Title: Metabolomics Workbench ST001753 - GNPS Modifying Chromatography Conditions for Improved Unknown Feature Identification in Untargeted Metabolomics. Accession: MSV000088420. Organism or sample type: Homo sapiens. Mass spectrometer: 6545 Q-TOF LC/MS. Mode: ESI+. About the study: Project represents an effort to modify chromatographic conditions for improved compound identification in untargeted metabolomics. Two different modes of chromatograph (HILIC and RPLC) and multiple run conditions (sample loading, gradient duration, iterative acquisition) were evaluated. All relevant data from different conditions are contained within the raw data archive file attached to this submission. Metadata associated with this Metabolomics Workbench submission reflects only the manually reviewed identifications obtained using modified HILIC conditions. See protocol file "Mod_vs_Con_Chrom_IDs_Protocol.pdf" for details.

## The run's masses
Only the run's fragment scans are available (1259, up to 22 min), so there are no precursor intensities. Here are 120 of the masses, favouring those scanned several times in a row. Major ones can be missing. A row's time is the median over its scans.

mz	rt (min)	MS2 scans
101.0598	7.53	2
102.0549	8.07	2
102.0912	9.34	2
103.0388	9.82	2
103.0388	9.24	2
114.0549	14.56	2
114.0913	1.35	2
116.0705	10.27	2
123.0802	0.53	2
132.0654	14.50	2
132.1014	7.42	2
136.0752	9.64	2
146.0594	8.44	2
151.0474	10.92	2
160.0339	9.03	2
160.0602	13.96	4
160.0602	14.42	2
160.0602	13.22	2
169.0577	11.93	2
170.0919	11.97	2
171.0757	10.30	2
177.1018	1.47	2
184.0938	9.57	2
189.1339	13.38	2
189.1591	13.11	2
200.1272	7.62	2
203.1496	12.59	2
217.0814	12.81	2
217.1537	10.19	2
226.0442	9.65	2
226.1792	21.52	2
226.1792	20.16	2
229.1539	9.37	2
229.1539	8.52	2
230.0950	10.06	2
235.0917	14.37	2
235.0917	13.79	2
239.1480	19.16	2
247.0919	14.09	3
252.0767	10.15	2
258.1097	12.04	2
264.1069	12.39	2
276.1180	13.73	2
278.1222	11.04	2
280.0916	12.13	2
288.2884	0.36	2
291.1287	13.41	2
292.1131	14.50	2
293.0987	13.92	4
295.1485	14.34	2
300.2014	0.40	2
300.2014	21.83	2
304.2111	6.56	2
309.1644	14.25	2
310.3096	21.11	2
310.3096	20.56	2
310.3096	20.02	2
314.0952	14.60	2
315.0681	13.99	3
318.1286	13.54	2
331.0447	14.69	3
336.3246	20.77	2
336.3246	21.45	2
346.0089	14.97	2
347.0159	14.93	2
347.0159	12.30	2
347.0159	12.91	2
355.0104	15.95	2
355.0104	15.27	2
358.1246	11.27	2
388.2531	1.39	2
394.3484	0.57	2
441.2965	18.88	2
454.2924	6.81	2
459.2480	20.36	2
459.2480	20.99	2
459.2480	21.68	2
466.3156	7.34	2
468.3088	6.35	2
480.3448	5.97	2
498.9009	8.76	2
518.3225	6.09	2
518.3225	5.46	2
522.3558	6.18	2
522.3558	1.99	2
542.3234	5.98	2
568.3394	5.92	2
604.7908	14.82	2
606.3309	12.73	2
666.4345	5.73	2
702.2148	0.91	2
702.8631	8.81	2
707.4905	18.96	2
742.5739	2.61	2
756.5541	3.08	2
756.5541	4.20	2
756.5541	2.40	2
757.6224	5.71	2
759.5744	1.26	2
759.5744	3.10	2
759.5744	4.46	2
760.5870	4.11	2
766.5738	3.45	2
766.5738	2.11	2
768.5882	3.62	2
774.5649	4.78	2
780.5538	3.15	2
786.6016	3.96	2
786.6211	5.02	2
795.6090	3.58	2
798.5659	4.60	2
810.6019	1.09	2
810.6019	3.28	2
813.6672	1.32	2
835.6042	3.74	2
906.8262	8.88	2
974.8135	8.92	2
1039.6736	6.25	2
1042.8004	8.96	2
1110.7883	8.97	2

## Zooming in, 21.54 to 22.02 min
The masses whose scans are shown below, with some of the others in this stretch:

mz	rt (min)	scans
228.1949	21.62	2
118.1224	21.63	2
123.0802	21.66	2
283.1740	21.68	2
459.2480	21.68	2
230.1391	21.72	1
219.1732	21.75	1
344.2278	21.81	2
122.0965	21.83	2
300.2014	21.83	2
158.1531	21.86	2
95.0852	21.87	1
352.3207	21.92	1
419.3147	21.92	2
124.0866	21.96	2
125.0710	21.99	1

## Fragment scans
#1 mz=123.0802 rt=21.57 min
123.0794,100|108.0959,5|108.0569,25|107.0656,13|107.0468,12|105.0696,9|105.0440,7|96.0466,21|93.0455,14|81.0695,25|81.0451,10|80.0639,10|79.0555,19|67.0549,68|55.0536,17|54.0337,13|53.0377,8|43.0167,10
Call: Ion formula C8H11O+; adduct and structure open.
Peak assignments: 43.0167 = C2H3O+ loss of C6H8; 53.0377 = C4H5+ loss of C4H6O; 55.0536 = C4H7+ loss of C4H4O; 67.0549 = C5H7+ loss of C3H4O; 81.0695 = C6H9+ loss of C2H2O; 105.0696 = C8H9+ loss of H2O; 108.0569 = C7H8O+•; 123.0794 = C8H11O+ (precursor)

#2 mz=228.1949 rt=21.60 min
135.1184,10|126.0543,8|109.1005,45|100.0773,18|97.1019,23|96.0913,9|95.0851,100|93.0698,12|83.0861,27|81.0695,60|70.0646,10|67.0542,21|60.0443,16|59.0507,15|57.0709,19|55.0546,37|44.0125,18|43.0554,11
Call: Ion formula C13H26NO2+; adduct and structure open.
Chance of each structure for C13H25NO2 [M+H]+: 13-aminotridec-8-enoic acid, NCCCCC=CCCCCCCC(=O)O: 18%; something else: 82%
Peak assignments: 44.0125 = CH2NO+; 55.0546 = C4H7+; 57.0709 = C4H9+; 60.0443 = C2H6NO+; 67.0542 = C5H7+; 70.0646 = C4H8N+; 81.0695 = C6H9+; 83.0861 = C6H11+; 93.0698 = C7H9+; 95.0851 = C7H11+; 97.1019 = C7H13+; 109.1005 = C8H13+

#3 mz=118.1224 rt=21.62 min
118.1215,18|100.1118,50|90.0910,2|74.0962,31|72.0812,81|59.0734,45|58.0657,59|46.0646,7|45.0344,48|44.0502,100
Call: [M+H]+, C6H15NO, CCN(CC)CCO, N,N-Diethylethanolamine [level 2].
Peak assignments: 44.0502 = C2H6N+ loss of C4H10O; 45.0344 = C2H5O+ loss of C4H11N; 46.0646 = C2H8N+ loss of C4H8O; 58.0657 = C3H8N+ loss of C3H8O; 72.0812 = C4H10N+ loss of C2H6O; 74.0962 = C4H12N+ loss of C2H4O; 100.1118 = C6H14N+ loss of H2O; 118.1215 = C6H16NO+ (precursor)

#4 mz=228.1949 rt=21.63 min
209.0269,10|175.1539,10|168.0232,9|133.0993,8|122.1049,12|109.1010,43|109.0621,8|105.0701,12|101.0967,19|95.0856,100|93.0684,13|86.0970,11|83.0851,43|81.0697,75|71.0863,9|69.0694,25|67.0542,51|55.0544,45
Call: Ion formula C13H26NO2+; adduct and structure open.
Peak assignments: 55.0544 = C4H7+; 67.0542 = C5H7+; 69.0694 = C5H9+; 71.0863 = C5H11+; 81.0697 = C6H9+; 83.0851 = C6H11+; 86.0970 = C5H12N+; 95.0856 = C7H11+; 101.0967 = C6H13O+; 105.0701 = C8H9+; 109.1010 = C8H13+

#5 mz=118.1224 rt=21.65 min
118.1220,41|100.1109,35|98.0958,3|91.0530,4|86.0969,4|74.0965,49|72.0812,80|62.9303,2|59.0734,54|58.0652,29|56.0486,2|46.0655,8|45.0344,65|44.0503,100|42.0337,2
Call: [M+H]+ of N,N-Diethylethanolamine (C6H15NO); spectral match. CCN(CC)CCO.
Peak assignments: 44.0503 = C2H6N+ loss of C4H10O; 45.0344 = C2H5O+ loss of C4H11N; 46.0655 = C2H8N+ loss of C4H8O; 56.0486 = C3H6N+; 58.0652 = C3H8N+ loss of C3H8O; 72.0812 = C4H10N+ loss of C2H6O; 74.0965 = C4H12N+ loss of C2H4O; 118.1220 = C6H16NO+ (precursor)

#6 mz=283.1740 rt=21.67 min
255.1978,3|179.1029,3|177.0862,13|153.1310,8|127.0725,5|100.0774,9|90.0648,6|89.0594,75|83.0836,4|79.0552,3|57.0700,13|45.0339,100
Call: [M+H]+ of C12H26O7: Hexaethylene glycol, OCCOCCOCCOCCOCCOCCO, or an isomer much like it.
Chance of each structure for C12H26O7 [M+H]+: Hexaethylene glycol, OCCOCCOCCOCCOCCOCCO: 47%; something else: 53%
Peak assignments: 45.0339 = C2H5O+; 57.0700 = C4H9+; 89.0594 = C4H9O2+

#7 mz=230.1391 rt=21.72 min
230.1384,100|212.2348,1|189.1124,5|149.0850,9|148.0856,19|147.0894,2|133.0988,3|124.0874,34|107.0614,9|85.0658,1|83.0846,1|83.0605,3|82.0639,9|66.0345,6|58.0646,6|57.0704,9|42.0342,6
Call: Ion formula C12H16N5+; adduct and structure open. Class: Diazines.
Peak assignments: 42.0342 = C2H4N+; 57.0704 = C4H9+; 58.0646 = C3H8N+; 66.0345 = C4H4N+; 83.0605 = C4H7N2+; 107.0614 = C6H7N2+; 124.0874 = C6H10N3+; 189.1124 = C10H13N4+ loss of C2H3N; 230.1384 = C12H16N5+ (precursor)

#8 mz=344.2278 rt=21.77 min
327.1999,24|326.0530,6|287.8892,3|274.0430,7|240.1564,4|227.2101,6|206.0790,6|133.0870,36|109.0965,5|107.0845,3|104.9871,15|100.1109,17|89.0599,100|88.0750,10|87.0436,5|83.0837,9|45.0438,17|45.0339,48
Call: [M+NH4]+ of C14H30O8: heptaethylene glycol, OCCOCCOCCOCCOCCOCCOCCO, or an isomer much like it.
Chance of each structure for C14H30O8 [M+NH4]+: heptaethylene glycol, OCCOCCOCCOCCOCCOCCOCCO: 46%; something else: 54%
Peak assignments: 45.0339 = C2H5O+; 87.0436 = C4H7O2+; 89.0599 = C4H9O2+; 133.0870 = C6H13O3+; 327.1999 = C14H31O8+ loss of NH3

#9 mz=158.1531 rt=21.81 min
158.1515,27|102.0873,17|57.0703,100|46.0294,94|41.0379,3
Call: C9H20NO+; most likely C9H19NO as [M+H]+. No structure assigned.
Peak assignments: 46.0294 = CH4NO+; 57.0703 = C4H9+

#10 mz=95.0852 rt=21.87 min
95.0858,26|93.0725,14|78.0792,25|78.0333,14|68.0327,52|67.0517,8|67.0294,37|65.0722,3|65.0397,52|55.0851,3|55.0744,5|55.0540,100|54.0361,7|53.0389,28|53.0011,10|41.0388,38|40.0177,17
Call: Best ion formula, uncertain: C7H11+. Possibly formed in the source.
Peak assignments: 41.0388 = C3H5+ loss of C4H6; 53.0389 = C4H5+ loss of C3H6; 55.0540 = C4H7+ loss of C3H4; 65.0397 = C5H5+ loss of C2H6; 95.0858 = C7H11+ (precursor)

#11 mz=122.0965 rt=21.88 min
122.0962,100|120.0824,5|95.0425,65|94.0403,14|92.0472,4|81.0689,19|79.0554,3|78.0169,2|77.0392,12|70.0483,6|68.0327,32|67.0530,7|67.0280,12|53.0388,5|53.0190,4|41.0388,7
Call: Ion formula C8H12N+; adduct and structure open.

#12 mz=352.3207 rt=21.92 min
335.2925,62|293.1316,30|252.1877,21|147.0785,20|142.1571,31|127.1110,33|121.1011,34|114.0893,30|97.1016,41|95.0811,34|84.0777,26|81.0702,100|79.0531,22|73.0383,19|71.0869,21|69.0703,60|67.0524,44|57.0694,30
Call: Ion formula C22H42NO2+; adduct and structure open.
Peak assignments: 57.0694 = C4H9+; 69.0703 = C5H9+; 79.0531 = C6H7+; 81.0702 = C6H9+; 97.1016 = C7H13+; 121.1011 = C9H13+; 127.1110 = C8H15O+; 335.2925 = C22H39O2+ loss of NH3

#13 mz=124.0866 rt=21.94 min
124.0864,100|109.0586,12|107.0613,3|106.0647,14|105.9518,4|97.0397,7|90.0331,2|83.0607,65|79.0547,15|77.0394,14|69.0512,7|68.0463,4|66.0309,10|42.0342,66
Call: Ion formula C6H10N3+; adduct and structure open.
Peak assignments: 42.0342 = C2H4N+ loss of C4H6N2; 83.0607 = C4H7N2+ loss of C2H3N; 107.0613 = C6H7N2+ loss of NH3; 124.0864 = C6H10N3+ (precursor)

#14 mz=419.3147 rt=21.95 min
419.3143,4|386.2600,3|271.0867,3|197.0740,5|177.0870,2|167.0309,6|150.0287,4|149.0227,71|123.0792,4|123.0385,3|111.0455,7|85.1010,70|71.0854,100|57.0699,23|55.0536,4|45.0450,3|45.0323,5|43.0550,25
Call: C26H43O4+; most likely C26H42O4 as [M+H]+. No structure assigned. Class: Benzene and substituted derivatives.
Peak assignments: 43.0550 = C3H7+; 55.0536 = C4H7+; 57.0699 = C4H9+; 71.0854 = C5H11+; 85.1010 = C6H13+; 149.0227 = C8H5O3+; 419.3143 = C26H43O4+ (precursor)

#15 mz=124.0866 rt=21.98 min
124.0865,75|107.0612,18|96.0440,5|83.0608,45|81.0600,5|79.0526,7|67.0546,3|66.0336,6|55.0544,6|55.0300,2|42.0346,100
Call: Ion formula C6H10N3+; adduct and structure open.
Peak assignments: 42.0346 = C2H4N+ loss of C4H6N2; 55.0544 = C4H7+ loss of C2H3N3; 66.0336 = C4H4N+ loss of C2H6N2; 83.0608 = C4H7N2+ loss of C2H3N; 107.0612 = C6H7N2+ loss of NH3; 124.0865 = C6H10N3+ (precursor)

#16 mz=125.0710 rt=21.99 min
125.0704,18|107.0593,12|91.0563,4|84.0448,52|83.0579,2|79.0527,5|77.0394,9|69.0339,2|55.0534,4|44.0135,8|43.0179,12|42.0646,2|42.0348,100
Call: Best ion formula, uncertain: C6H9N2O+. This spectrum alone may not be enough to confirm it.
Peak assignments: 42.0348 = C2H4N+ loss of C4H5NO; 43.0179 = C2H3O+ loss of C4H6N2; 44.0135 = CH2NO+ loss of C5H7N; 84.0448 = C4H6NO+ loss of C2H3N; 107.0593 = C6H7N2+ loss of H2O; 125.0704 = C6H9N2O+ (precursor)

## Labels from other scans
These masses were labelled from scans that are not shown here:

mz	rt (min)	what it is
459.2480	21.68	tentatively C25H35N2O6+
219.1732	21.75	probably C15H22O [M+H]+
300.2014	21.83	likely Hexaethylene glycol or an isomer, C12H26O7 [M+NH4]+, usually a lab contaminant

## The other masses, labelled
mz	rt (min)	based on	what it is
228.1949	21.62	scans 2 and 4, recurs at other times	C13H26NO2+ (perhaps background, or a peak's tail)
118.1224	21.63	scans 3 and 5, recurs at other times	putatively N,N-Diethylethanolamine, C6H15NO [M+H]+, usually a lab contaminant (perhaps background, or a peak's tail)
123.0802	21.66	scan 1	C8H11O+
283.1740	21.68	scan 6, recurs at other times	Hexaethylene glycol or an isomer, C12H26O7 [M+H]+, usually a lab contaminant (perhaps background, or a peak's tail)
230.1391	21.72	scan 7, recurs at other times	C12H16N5+ (perhaps background, or a peak's tail)
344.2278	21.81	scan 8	heptaethylene glycol or an isomer, C14H30O8 [M+NH4]+, usually a lab contaminant
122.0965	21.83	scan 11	probably C8H12N+
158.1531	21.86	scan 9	probably C9H19NO [M+H]+
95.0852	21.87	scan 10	tentatively C7H11+
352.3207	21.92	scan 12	C22H42NO2+
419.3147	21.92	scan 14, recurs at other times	probably C26H42O4 [M+H]+ (perhaps background, or a peak's tail)
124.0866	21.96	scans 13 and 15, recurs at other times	C6H10N3+ (perhaps background, or a peak's tail)
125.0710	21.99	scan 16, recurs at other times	tentatively C6H9N2O+ (perhaps background, or a peak's tail)